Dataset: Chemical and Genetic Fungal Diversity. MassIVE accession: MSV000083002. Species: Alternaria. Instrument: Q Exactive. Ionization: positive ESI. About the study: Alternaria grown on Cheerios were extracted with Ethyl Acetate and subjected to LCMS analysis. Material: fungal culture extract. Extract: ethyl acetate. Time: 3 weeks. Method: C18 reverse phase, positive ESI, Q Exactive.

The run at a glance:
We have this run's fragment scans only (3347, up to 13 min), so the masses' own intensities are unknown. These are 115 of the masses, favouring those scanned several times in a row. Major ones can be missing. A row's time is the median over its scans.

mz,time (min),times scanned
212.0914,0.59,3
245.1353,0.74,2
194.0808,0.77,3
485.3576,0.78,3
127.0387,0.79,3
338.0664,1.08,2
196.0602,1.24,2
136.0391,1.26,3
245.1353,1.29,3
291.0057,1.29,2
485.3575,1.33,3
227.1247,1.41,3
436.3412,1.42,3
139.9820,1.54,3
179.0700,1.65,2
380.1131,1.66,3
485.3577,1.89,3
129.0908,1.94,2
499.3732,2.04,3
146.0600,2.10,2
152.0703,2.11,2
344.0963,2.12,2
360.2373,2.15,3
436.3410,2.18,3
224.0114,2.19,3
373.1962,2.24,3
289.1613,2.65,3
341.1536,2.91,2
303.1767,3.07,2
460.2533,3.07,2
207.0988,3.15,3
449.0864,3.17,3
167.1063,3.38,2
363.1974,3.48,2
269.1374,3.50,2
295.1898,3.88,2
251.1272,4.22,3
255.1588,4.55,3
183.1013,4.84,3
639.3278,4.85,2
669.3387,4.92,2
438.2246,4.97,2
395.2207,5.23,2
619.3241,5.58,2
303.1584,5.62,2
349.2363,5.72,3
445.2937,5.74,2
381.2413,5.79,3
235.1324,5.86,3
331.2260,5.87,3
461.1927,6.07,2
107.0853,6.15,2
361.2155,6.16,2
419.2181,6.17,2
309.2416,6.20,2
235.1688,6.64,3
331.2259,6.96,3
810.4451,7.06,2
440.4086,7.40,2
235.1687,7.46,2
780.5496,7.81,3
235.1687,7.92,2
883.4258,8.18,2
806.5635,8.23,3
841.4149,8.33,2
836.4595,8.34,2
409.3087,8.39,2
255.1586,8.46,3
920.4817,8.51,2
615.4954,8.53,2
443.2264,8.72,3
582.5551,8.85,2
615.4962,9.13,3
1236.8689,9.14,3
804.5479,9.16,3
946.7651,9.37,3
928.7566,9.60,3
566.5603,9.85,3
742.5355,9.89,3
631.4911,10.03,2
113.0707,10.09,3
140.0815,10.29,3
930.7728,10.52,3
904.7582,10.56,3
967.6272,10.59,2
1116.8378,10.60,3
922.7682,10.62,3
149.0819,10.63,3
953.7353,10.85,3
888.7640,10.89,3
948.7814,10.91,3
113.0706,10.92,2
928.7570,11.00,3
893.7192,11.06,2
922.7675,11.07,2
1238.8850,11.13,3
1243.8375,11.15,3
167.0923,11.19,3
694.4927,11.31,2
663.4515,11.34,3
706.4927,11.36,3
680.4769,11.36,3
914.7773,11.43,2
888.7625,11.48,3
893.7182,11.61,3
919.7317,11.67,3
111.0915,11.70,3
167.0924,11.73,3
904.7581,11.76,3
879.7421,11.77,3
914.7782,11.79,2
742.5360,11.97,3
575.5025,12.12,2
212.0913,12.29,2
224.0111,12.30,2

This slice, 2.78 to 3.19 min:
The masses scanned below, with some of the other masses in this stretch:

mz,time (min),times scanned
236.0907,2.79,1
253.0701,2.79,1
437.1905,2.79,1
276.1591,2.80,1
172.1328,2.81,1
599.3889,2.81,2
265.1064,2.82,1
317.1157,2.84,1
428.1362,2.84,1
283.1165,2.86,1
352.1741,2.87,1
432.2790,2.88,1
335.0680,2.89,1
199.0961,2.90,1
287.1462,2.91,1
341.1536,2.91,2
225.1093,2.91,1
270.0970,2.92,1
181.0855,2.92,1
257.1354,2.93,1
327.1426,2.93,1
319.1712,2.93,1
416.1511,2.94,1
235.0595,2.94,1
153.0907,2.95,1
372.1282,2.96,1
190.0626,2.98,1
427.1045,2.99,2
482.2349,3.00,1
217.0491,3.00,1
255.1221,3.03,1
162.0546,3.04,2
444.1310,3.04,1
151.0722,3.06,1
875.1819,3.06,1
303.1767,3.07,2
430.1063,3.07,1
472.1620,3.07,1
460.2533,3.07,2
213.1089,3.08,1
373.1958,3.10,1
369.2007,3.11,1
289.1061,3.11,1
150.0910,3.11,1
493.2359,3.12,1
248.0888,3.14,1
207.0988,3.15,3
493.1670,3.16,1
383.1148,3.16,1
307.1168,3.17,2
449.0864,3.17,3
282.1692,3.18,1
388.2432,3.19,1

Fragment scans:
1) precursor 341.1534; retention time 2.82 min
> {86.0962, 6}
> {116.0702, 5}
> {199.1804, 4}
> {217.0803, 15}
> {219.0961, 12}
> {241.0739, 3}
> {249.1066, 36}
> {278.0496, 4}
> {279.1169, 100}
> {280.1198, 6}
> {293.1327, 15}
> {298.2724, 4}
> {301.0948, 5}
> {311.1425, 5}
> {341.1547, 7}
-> Ion formula probably C11H22N6NaO5+.
Structure candidates for C11H22N6O5 [M+Na]+, most likely first: COCN(CO)c1nc(NCO)nc(N(COC)COC)n1 6%; COCN(CO)c1nc(N(C)CO)nc(N(CO)COC)n1 (in silico) 4%; COCNc1nc(N(CO)COC)nc(N(CO)COC)n1 3%; not listed 87%
Annotated peaks: 341.1547: C11H22N6NaO5+ (precursor); 311.1425: C10H20N6NaO4+; 293.1327: C10H18N6NaO3+; 279.1169: C9H16N6NaO3+; 249.1066: C8H14N6NaO2+; 219.0961: C7H12N6NaO+; 217.0803: C6H11N5O4+•; 116.0702: C5H10NO2+; 86.0962: C5H12N+

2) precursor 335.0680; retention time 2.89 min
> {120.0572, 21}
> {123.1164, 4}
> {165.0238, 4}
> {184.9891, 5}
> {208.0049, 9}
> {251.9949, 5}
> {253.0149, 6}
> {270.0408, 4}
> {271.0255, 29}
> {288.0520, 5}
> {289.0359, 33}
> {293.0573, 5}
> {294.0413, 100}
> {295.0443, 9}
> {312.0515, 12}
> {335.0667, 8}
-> Likely iron adduct ion: FeC14H19N2O4+.

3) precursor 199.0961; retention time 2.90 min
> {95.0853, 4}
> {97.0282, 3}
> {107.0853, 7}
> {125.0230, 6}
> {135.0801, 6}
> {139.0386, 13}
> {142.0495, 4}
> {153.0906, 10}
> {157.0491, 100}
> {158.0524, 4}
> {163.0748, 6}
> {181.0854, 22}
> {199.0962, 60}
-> C10H15O4+; most likely C10H14O4 as [M+H]+. No structure assigned.
Annotated peaks: 199.0962: C10H15O4+ (precursor); 181.0854: C10H13O3+; 163.0748: C10H11O2+; 157.0491: C7H9O4+; 153.0906: C9H13O2+; 139.0386: C7H7O3+; 135.0801: C9H11O+; 125.0230: C6H5O3+; 107.0853: C8H11+; 95.0853: C7H11+

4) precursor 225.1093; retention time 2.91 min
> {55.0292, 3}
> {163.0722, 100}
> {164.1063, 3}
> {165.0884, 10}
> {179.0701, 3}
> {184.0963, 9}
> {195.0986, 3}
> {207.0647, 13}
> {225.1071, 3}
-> The ion is C10H18NaO4+. May be an in-source fragment.
Annotated peaks: 225.1071: C10H18NaO4+ (precursor); 165.0884: C8H14NaO2+; 163.0722: C8H12NaO2+

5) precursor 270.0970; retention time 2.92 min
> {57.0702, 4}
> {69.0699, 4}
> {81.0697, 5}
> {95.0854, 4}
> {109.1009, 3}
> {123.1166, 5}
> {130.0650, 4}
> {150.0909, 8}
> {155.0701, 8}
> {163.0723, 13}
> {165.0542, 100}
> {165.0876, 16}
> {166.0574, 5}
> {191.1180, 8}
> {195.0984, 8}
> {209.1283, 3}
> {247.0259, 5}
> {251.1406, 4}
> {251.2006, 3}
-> Ion formula probably C12H16NO6+.
Annotated peaks: 165.0542: C9H9O3+; 155.0701: C8H11O3+; 150.0909: C9H12NO+; 130.0650: C9H8N+; 123.1166: C9H15+; 95.0854: C7H11+; 81.0697: C6H9+; 69.0699: C5H9+

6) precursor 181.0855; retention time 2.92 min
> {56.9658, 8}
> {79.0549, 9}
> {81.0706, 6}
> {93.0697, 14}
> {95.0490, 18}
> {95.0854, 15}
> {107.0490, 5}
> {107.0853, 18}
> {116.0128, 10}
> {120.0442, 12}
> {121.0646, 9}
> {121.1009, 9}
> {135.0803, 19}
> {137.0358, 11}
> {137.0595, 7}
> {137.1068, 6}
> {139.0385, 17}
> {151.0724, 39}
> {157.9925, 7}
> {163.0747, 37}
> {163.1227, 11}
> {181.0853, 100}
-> C10H13O3+; most likely C10H12O3 as [M+H]+. No structure assigned.
Annotated peaks: 181.0853: C10H13O3+ (precursor); 163.0747: C10H11O2+; 139.0385: C7H7O3+; 137.0595: C8H9O2+; 135.0803: C9H11O+; 121.0646: C8H9O+; 107.0853: C8H11+; 107.0490: C7H7O+; 95.0854: C7H11+; 95.0490: C6H7O+; 93.0697: C7H9+; 81.0706: C6H9+; 79.0549: C6H7+

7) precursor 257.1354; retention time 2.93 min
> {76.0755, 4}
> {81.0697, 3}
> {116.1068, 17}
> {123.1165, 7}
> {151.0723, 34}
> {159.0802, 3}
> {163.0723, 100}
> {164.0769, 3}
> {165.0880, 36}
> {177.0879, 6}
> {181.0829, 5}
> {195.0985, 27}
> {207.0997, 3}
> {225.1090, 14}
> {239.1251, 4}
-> Precursor loses CH4O to 225.1090. By mass alone: 116.1068 C6H14NO+. No confident formula. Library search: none.

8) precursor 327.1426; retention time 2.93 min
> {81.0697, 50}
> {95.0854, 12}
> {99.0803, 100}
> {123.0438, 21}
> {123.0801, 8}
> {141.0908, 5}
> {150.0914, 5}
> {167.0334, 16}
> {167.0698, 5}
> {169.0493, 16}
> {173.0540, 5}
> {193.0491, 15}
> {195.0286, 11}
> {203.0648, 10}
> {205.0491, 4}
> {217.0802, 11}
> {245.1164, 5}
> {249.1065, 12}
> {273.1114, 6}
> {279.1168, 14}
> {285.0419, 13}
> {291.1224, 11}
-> C16H23O7+; most likely C16H22O7 as [M+H]+. No structure assigned.
Structure candidates for C16H22O7 [M+H]+, most likely first: CC(O)CCCC(O)CC(=O)c1c(O)cc(O)cc1CC(=O)O (in silico) 11%; not listed 89%
Annotated peaks: 291.1224: C16H19O5+; 273.1114: C16H17O4+; 245.1164: C15H17O3+; 195.0286: C9H7O5+; 193.0491: C10H9O4+; 169.0493: C8H9O4+; 167.0698: C9H11O3+; 167.0334: C8H7O4+; 141.0908: C8H13O2+; 123.0801: C8H11O+; 123.0438: C7H7O2+; 99.0803: C6H11O+; 95.0854: C7H11+; 81.0697: C6H9+

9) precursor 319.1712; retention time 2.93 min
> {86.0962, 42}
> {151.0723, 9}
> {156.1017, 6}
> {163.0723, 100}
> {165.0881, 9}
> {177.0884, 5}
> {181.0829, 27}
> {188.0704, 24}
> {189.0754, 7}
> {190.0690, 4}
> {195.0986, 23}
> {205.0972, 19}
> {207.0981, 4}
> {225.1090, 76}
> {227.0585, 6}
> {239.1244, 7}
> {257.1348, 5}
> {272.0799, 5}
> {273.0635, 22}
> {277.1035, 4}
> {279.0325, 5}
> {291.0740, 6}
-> Tentatively COCN(CO)c1nc(NCO)nc(N(COC)COC)n1 or a related isomer (C11H22N6O5, [M+H]+).
Structure candidates for C11H22N6O5 [M+H]+, most likely first: COCN(CO)c1nc(NCO)nc(N(COC)COC)n1 30%; COCNc1nc(N(CO)COC)nc(N(CO)COC)n1 24%; not listed 46%
Annotated peaks: 257.1348: C9H17N6O3+; 239.1244: C9H15N6O2+; 225.1090: C8H13N6O2+; 165.0881: C6H9N6+; 163.0723: C6H7N6+; 156.1017: C8H14NO2+; 86.0962: C5H12N+

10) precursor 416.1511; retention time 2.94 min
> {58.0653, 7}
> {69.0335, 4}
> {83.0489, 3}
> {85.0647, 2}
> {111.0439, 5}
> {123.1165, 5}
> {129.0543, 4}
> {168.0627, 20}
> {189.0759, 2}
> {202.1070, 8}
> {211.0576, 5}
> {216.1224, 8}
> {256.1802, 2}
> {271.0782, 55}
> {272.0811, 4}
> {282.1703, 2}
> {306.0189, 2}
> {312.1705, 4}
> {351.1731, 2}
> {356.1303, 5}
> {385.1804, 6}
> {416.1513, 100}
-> Ion formula probably C16H27NNaO10+.
Annotated peaks: 416.1513: C16H27NNaO10+ (precursor); 356.1303: C14H23NNaO8+; 271.0782: C10H16NaO7+; 216.1224: C10H18NO4+; 211.0576: C8H12NaO5+; 202.1070: C9H16NO4+; 168.0627: C6H11NNaO3+; 129.0543: C6H9O3+; 123.1165: C9H15+; 111.0439: C6H7O2+; 83.0489: C5H7O+; 69.0335: C4H5O+; 58.0653: C3H8N+

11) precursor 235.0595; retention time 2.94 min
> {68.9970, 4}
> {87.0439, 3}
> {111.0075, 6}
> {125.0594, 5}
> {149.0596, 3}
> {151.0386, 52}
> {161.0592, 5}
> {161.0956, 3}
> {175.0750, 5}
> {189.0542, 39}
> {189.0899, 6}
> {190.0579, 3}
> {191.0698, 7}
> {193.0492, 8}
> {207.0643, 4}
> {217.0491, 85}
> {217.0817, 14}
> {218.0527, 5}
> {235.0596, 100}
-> C12H11O5+; most likely C12H10O5 as [M+H]+. No structure assigned.
Structure candidates for C12H10O5 [M+H]+, most likely first: 6-(2,4-dihydroxy-6-methylphenyl)-4-hydroxypyran-2-one, Cc1cc(O)cc(O)c1-c1cc(O)cc(=O)o1 37%; 3-acetyl-4,7-dihydroxy-5-methylchromen-2-one, CC(=O)c1c(O)c2c(C)cc(O)cc2oc1=O 12%; 6-[(3,5-dihydroxyphenyl)methyl]-4-hydroxypyran-2-one, O=c1cc(O)cc(Cc2cc(O)cc(O)c2)o1 3%; not listed 48%
Annotated peaks: 235.0596: C12H11O5+ (precursor); 217.0491: C12H9O4+; 207.0643: C11H11O4+; 193.0492: C10H9O4+; 191.0698: C11H11O3+; 189.0542: C11H9O3+; 161.0592: C10H9O2+; 151.0386: C8H7O3+; 111.0075: C5H3O3+; 68.9970: C3HO2+

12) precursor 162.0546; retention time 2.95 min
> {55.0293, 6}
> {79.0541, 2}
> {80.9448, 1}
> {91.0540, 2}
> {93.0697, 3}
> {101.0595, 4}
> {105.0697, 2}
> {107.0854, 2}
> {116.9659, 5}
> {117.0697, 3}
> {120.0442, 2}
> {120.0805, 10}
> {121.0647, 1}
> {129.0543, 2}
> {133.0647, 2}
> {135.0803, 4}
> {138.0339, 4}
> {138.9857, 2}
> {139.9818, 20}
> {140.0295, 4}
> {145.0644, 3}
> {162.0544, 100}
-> Ion formula probably C9H8NO2+. A better scan would help confirm this.

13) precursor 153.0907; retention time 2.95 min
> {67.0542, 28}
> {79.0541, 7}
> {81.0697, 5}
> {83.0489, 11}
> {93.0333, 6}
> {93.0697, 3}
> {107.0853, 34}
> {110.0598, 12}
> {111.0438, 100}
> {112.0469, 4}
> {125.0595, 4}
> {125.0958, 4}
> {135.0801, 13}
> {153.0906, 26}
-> The ion is C9H13O2+.
Annotated peaks: 153.0906: C9H13O2+ (precursor); 135.0801: C9H11O+; 125.0958: C8H13O+; 125.0595: C7H9O2+; 111.0438: C6H7O2+; 107.0853: C8H11+; 93.0333: C6H5O+; 83.0489: C5H7O+; 81.0697: C6H9+; 79.0541: C6H7+; 67.0542: C5H7+

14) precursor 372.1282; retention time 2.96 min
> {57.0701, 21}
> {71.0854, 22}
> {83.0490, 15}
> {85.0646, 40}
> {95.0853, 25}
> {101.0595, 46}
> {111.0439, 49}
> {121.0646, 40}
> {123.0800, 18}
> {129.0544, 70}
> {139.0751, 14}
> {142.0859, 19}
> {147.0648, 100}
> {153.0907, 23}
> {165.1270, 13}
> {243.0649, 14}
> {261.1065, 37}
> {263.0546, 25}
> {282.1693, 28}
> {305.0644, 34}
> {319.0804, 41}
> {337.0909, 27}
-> Ion formula probably C16H22NO9+.
Annotated peaks: 337.0909: C16H17O8+; 319.0804: C16H15O7+; 305.0644: C15H13O7+; 263.0546: C13H11O6+; 243.0649: C14H11O4+; 165.1270: C11H17O+; 153.0907: C9H13O2+; 147.0648: C6H11O4+; 142.0859: C7H12NO2+; 139.0751: C8H11O2+; 129.0544: C6H9O3+; 123.0800: C8H11O+; 121.0646: C8H9O+; 111.0439: C6H7O2+; 101.0595: C5H9O2+; 95.0853: C7H11+; 85.0646: C5H9O+; 83.0490: C5H7O+; 71.0854: C5H11+; 57.0701: C4H9+

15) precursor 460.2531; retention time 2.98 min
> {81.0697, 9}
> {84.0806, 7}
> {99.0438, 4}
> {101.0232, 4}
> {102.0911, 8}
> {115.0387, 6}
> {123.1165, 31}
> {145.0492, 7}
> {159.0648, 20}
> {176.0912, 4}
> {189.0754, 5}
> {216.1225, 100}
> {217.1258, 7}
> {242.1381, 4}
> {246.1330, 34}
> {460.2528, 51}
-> Ion formula probably C22H38NO9+.
Annotated peaks: 460.2528: C22H38NO9+ (precursor); 246.1330: C11H20NO5+; 216.1225: C10H18NO4+; 189.0754: C8H13O5+; 176.0912: C7H14NO4+; 159.0648: C7H11O4+; 145.0492: C6H9O4+; 123.1165: C9H15+; 115.0387: C5H7O3+; 102.0911: C5H12NO+; 101.0232: C4H5O3+; 84.0806: C5H10N+; 81.0697: C6H9+

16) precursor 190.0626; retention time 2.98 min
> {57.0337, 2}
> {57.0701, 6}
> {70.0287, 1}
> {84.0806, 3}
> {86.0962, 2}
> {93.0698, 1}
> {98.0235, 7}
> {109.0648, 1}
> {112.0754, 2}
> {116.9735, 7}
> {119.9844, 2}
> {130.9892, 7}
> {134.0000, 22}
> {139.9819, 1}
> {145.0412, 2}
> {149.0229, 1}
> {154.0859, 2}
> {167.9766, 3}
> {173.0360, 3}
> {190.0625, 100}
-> C8H13ClNO2+; most likely C8H12ClNO2 as [M+H]+. No structure assigned.
Annotated peaks: 190.0625: C8H13ClNO2+ (precursor); 173.0360: C8H10ClO2+; 154.0859: C8H12NO2+; 145.0412: C7H10ClO+; 134.0000: C4H5ClNO2+; 130.9892: C5H4ClO2+; 119.9844: C3H3ClNO2+; 116.9735: C4H2ClO2+; 112.0754: C6H10NO+; 98.0235: C4H4NO2+; 93.0698: C7H9+; 86.0962: C5H12N+; 84.0806: C5H10N+; 70.0287: C3H4NO+; 57.0701: C4H9+; 57.0337: C3H5O+

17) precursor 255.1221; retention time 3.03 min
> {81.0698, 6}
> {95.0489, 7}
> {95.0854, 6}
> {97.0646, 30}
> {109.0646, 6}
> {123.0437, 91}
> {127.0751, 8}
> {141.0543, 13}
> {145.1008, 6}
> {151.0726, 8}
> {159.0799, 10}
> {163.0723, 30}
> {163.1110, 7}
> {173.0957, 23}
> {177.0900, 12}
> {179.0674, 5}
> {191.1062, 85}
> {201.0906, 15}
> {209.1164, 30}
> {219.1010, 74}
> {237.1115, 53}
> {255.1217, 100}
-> C13H19O5+; most likely C13H18O5 as [M+H]+. No structure assigned.
Annotated peaks: 255.1217: C13H19O5+ (precursor); 237.1115: C13H17O4+; 219.1010: C13H15O3+; 209.1164: C12H17O3+; 201.0906: C13H13O2+; 191.1062: C12H15O2+; 177.0900: C11H13O2+; 173.0957: C12H13O+; 163.1110: C11H15O+; 159.0799: C11H11O+; 145.1008: C11H13+; 141.0543: C7H9O3+; 127.0751: C7H11O2+; 123.0437: C7H7O2+; 109.0646: C7H9O+; 97.0646: C6H9O+; 95.0854: C7H11+; 95.0489: C6H7O+; 81.0698: C6H9+

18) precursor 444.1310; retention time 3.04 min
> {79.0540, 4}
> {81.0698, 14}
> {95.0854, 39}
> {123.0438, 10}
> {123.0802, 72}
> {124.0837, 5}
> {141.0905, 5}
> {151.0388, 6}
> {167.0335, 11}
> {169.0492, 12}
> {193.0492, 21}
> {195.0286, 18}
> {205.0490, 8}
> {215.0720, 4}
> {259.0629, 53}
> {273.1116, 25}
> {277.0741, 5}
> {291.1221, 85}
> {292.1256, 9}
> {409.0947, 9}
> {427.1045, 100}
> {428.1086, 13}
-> C19H26NO9S+; most likely C19H22O9S as [M+NH4]+. No structure assigned. Likely class: Macrolides and analogues.
Annotated peaks: 427.1045: C19H23O9S+; 409.0947: C19H21O8S+; 291.1221: C16H19O5+; 277.0741: C11H17O6S+; 273.1116: C16H17O4+; 259.0629: C11H15O5S+; 205.0490: C11H9O4+; 195.0286: C9H7O5+; 193.0492: C10H9O4+; 169.0492: C8H9O4+; 167.0335: C8H7O4+; 151.0388: C8H7O3+; 141.0905: C8H13O2+; 123.0802: C8H11O+; 123.0438: C7H7O2+; 95.0854: C7H11+; 81.0698: C6H9+; 79.0540: C6H7+

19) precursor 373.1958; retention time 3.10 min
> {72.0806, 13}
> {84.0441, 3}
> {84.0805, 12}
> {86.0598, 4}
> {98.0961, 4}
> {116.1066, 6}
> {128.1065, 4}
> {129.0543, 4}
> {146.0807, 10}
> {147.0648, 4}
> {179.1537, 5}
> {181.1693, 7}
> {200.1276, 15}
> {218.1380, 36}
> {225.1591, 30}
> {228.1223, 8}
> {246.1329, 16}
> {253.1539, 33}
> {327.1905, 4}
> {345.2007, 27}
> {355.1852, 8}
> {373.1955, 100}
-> C17H29N2O7+; most likely C17H28N2O7 as [M+H]+. No structure assigned.
Annotated peaks: 373.1955: C17H29N2O7+ (precursor); 355.1852: C17H27N2O6+; 345.2007: C16H29N2O6+; 327.1905: C16H27N2O5+; 253.1539: C13H21N2O3+; 246.1329: C11H20NO5+; 228.1223: C11H18NO4+; 225.1591: C12H21N2O2+; 218.1380: C10H20NO4+; 200.1276: C10H18NO3+; 181.1693: C11H21N2+; 179.1537: C11H19N2+; 147.0648: C6H11O4+; 146.0807: C6H12NO3+; 129.0543: C6H9O3+; 128.1065: C7H14NO+; 116.1066: C6H14NO+; 98.0961: C6H12N+; 86.0598: C4H8NO+; 84.0805: C5H10N+; 84.0441: C4H6NO+; 72.0806: C4H10N+

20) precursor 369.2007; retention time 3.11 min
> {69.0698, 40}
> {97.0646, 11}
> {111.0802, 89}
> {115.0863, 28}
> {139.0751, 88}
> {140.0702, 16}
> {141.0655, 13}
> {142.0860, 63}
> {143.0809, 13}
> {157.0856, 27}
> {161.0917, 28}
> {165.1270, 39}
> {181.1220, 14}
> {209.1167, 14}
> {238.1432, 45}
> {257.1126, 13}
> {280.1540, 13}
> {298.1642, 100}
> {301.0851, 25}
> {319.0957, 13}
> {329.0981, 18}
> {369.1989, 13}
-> The ion is C18H29N2O6+.
Annotated peaks: 369.1989: C18H29N2O6+ (precursor); 298.1642: C15H24NO5+; 280.1540: C15H22NO4+; 257.1126: C11H17N2O5+; 238.1432: C13H20NO3+; 209.1167: C12H17O3+; 181.1220: C11H17O2+; 165.1270: C11H17O+; 161.0917: C6H13N2O3+; 157.0856: C8H13O3+; 143.0809: C6H11N2O2+; 142.0860: C7H12NO2+; 141.0655: C6H9N2O2+; 140.0702: C7H10NO2+; 139.0751: C8H11O2+; 115.0863: C5H11N2O+; 111.0802: C7H11O+; 97.0646: C6H9O+; 69.0698: C5H9+

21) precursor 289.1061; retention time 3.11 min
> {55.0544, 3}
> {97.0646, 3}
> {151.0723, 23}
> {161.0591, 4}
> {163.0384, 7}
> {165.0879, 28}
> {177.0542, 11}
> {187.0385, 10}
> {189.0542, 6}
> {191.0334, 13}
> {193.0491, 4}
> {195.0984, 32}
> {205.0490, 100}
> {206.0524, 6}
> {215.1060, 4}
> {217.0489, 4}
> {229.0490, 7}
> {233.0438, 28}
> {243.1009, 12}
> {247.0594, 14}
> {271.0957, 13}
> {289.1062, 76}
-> The ion is C16H17O5+.
Annotated peaks: 289.1062: C16H17O5+ (precursor); 271.0957: C16H15O4+; 247.0594: C13H11O5+; 243.1009: C15H15O3+; 233.0438: C12H9O5+; 229.0490: C13H9O4+; 205.0490: C11H9O4+; 193.0491: C10H9O4+; 191.0334: C10H7O4+; 189.0542: C11H9O3+; 187.0385: C11H7O3+; 177.0542: C10H9O3+; 163.0384: C9H7O3+

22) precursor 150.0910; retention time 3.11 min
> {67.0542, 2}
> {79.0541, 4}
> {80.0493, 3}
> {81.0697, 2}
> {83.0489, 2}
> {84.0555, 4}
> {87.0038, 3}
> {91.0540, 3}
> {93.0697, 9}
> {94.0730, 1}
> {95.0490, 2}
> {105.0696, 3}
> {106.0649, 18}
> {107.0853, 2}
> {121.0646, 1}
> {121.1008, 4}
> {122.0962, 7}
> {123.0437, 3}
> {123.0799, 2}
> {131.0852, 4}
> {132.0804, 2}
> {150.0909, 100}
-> The ion is C9H12NO+.
Annotated peaks: 150.0909: C9H12NO+ (precursor); 132.0804: C9H10N+; 123.0799: C8H11O+; 122.0962: C8H12N+; 121.0646: C8H9O+; 107.0853: C8H11+; 106.0649: C7H8N+; 105.0696: C8H9+; 95.0490: C6H7O+; 93.0697: C7H9+; 91.0540: C7H7+; 83.0489: C5H7O+; 81.0697: C6H9+; 80.0493: C5H6N+; 79.0541: C6H7+; 67.0542: C5H7+

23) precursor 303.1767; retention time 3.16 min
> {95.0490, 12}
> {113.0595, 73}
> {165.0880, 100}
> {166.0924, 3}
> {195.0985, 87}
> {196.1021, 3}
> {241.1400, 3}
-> Level 3: C11H23N6O4 | [M]+ | [nH+]1c(N(COC)COC)nc(N)nc1N(COC)COC or isomer.
Annotated peaks: 241.1400: C9H17N6O2+; 165.0880: C6H9N6+; 95.0490: C6H7O+

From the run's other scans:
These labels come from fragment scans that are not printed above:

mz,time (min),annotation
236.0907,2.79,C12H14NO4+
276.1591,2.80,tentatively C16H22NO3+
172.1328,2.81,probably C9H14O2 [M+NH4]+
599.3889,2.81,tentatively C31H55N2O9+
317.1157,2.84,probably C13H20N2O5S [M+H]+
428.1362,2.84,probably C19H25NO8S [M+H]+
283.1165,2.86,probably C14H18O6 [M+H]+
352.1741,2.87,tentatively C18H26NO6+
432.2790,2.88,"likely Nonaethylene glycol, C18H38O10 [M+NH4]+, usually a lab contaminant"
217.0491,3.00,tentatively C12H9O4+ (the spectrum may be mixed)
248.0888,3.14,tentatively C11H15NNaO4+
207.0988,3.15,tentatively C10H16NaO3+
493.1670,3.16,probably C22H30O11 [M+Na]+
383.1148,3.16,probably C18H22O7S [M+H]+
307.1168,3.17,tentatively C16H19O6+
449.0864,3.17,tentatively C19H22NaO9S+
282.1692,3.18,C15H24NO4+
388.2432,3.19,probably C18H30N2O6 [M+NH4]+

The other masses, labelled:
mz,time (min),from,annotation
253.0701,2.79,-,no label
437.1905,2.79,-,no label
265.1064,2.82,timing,probably [M+H-H2O]+ of the molecule that gives 283.1165 (C14H18O6)
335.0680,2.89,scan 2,probably an iron adduct ion
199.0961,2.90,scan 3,probably C10H14O4 [M+H]+
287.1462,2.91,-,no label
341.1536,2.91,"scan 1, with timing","probably [M+Na]+ of the molecule that gives 319.1712 (tentatively COCN(CO)c1nc(NCO)nc(N(COC)COC)n1 or an isomer), usually a lab contaminant"
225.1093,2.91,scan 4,probably C10H18NaO4+
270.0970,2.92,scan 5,tentatively C12H16NO6+
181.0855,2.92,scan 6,probably C10H12O3 [M+H]+
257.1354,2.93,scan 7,no label
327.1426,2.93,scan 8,probably C16H22O7 [M+H]+
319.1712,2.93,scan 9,"tentatively COCN(CO)c1nc(NCO)nc(N(COC)COC)n1 or an isomer, C11H22N6O5 [M+H]+, usually a lab contaminant"
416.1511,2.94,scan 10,tentatively C16H27NNaO10+
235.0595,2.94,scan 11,probably C12H10O5 [M+H]+
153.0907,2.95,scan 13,C9H13O2+
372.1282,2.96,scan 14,tentatively C16H22NO9+
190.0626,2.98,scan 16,probably C8H12ClNO2 [M+H]+
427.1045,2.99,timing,probably [M+H]+ of the molecule that gives 444.1310 (C19H22O9S)
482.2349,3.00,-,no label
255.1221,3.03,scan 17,probably C13H18O5 [M+H]+
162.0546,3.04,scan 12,tentatively C9H8NO2+
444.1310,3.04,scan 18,probably C19H22O9S [M+NH4]+
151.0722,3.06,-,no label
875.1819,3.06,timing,probably [2M+Na]+ of the molecule that gives 444.1310 (C19H22O9S)
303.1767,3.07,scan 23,"tentatively COCN(COC)c1nc(N)nc(N(COC)COC)[nH+]1 or an isomer, C11H23N6O4 [M]+, usually a lab contaminant"
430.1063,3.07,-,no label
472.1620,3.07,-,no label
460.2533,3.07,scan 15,tentatively C22H38NO9+
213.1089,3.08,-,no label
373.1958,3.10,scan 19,probably C17H28N2O7 [M+H]+
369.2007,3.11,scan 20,C18H29N2O6+
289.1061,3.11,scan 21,C16H17O5+
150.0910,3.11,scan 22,C9H12NO+
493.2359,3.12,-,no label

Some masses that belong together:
- At 2.86 min, 2 masses probably come from one molecule, C14H18O6: 283.1165 [M+H]+ and 265.1064 [M+H-H2O]+.
- At 2.93 min, 2 masses probably come from one molecule, tentatively COCN(CO)c1nc(NCO)nc(N(COC)COC)n1 or an isomer (C11H22N6O5), usually a lab contaminant: 319.1712 [M+H]+ and 341.1536 [M+Na]+.
- At 3.04 min, 3 masses probably come from one molecule, C19H22O9S: 444.1310 [M+NH4]+, 427.1045 [M+H]+ and 875.1819 [2M+Na]+.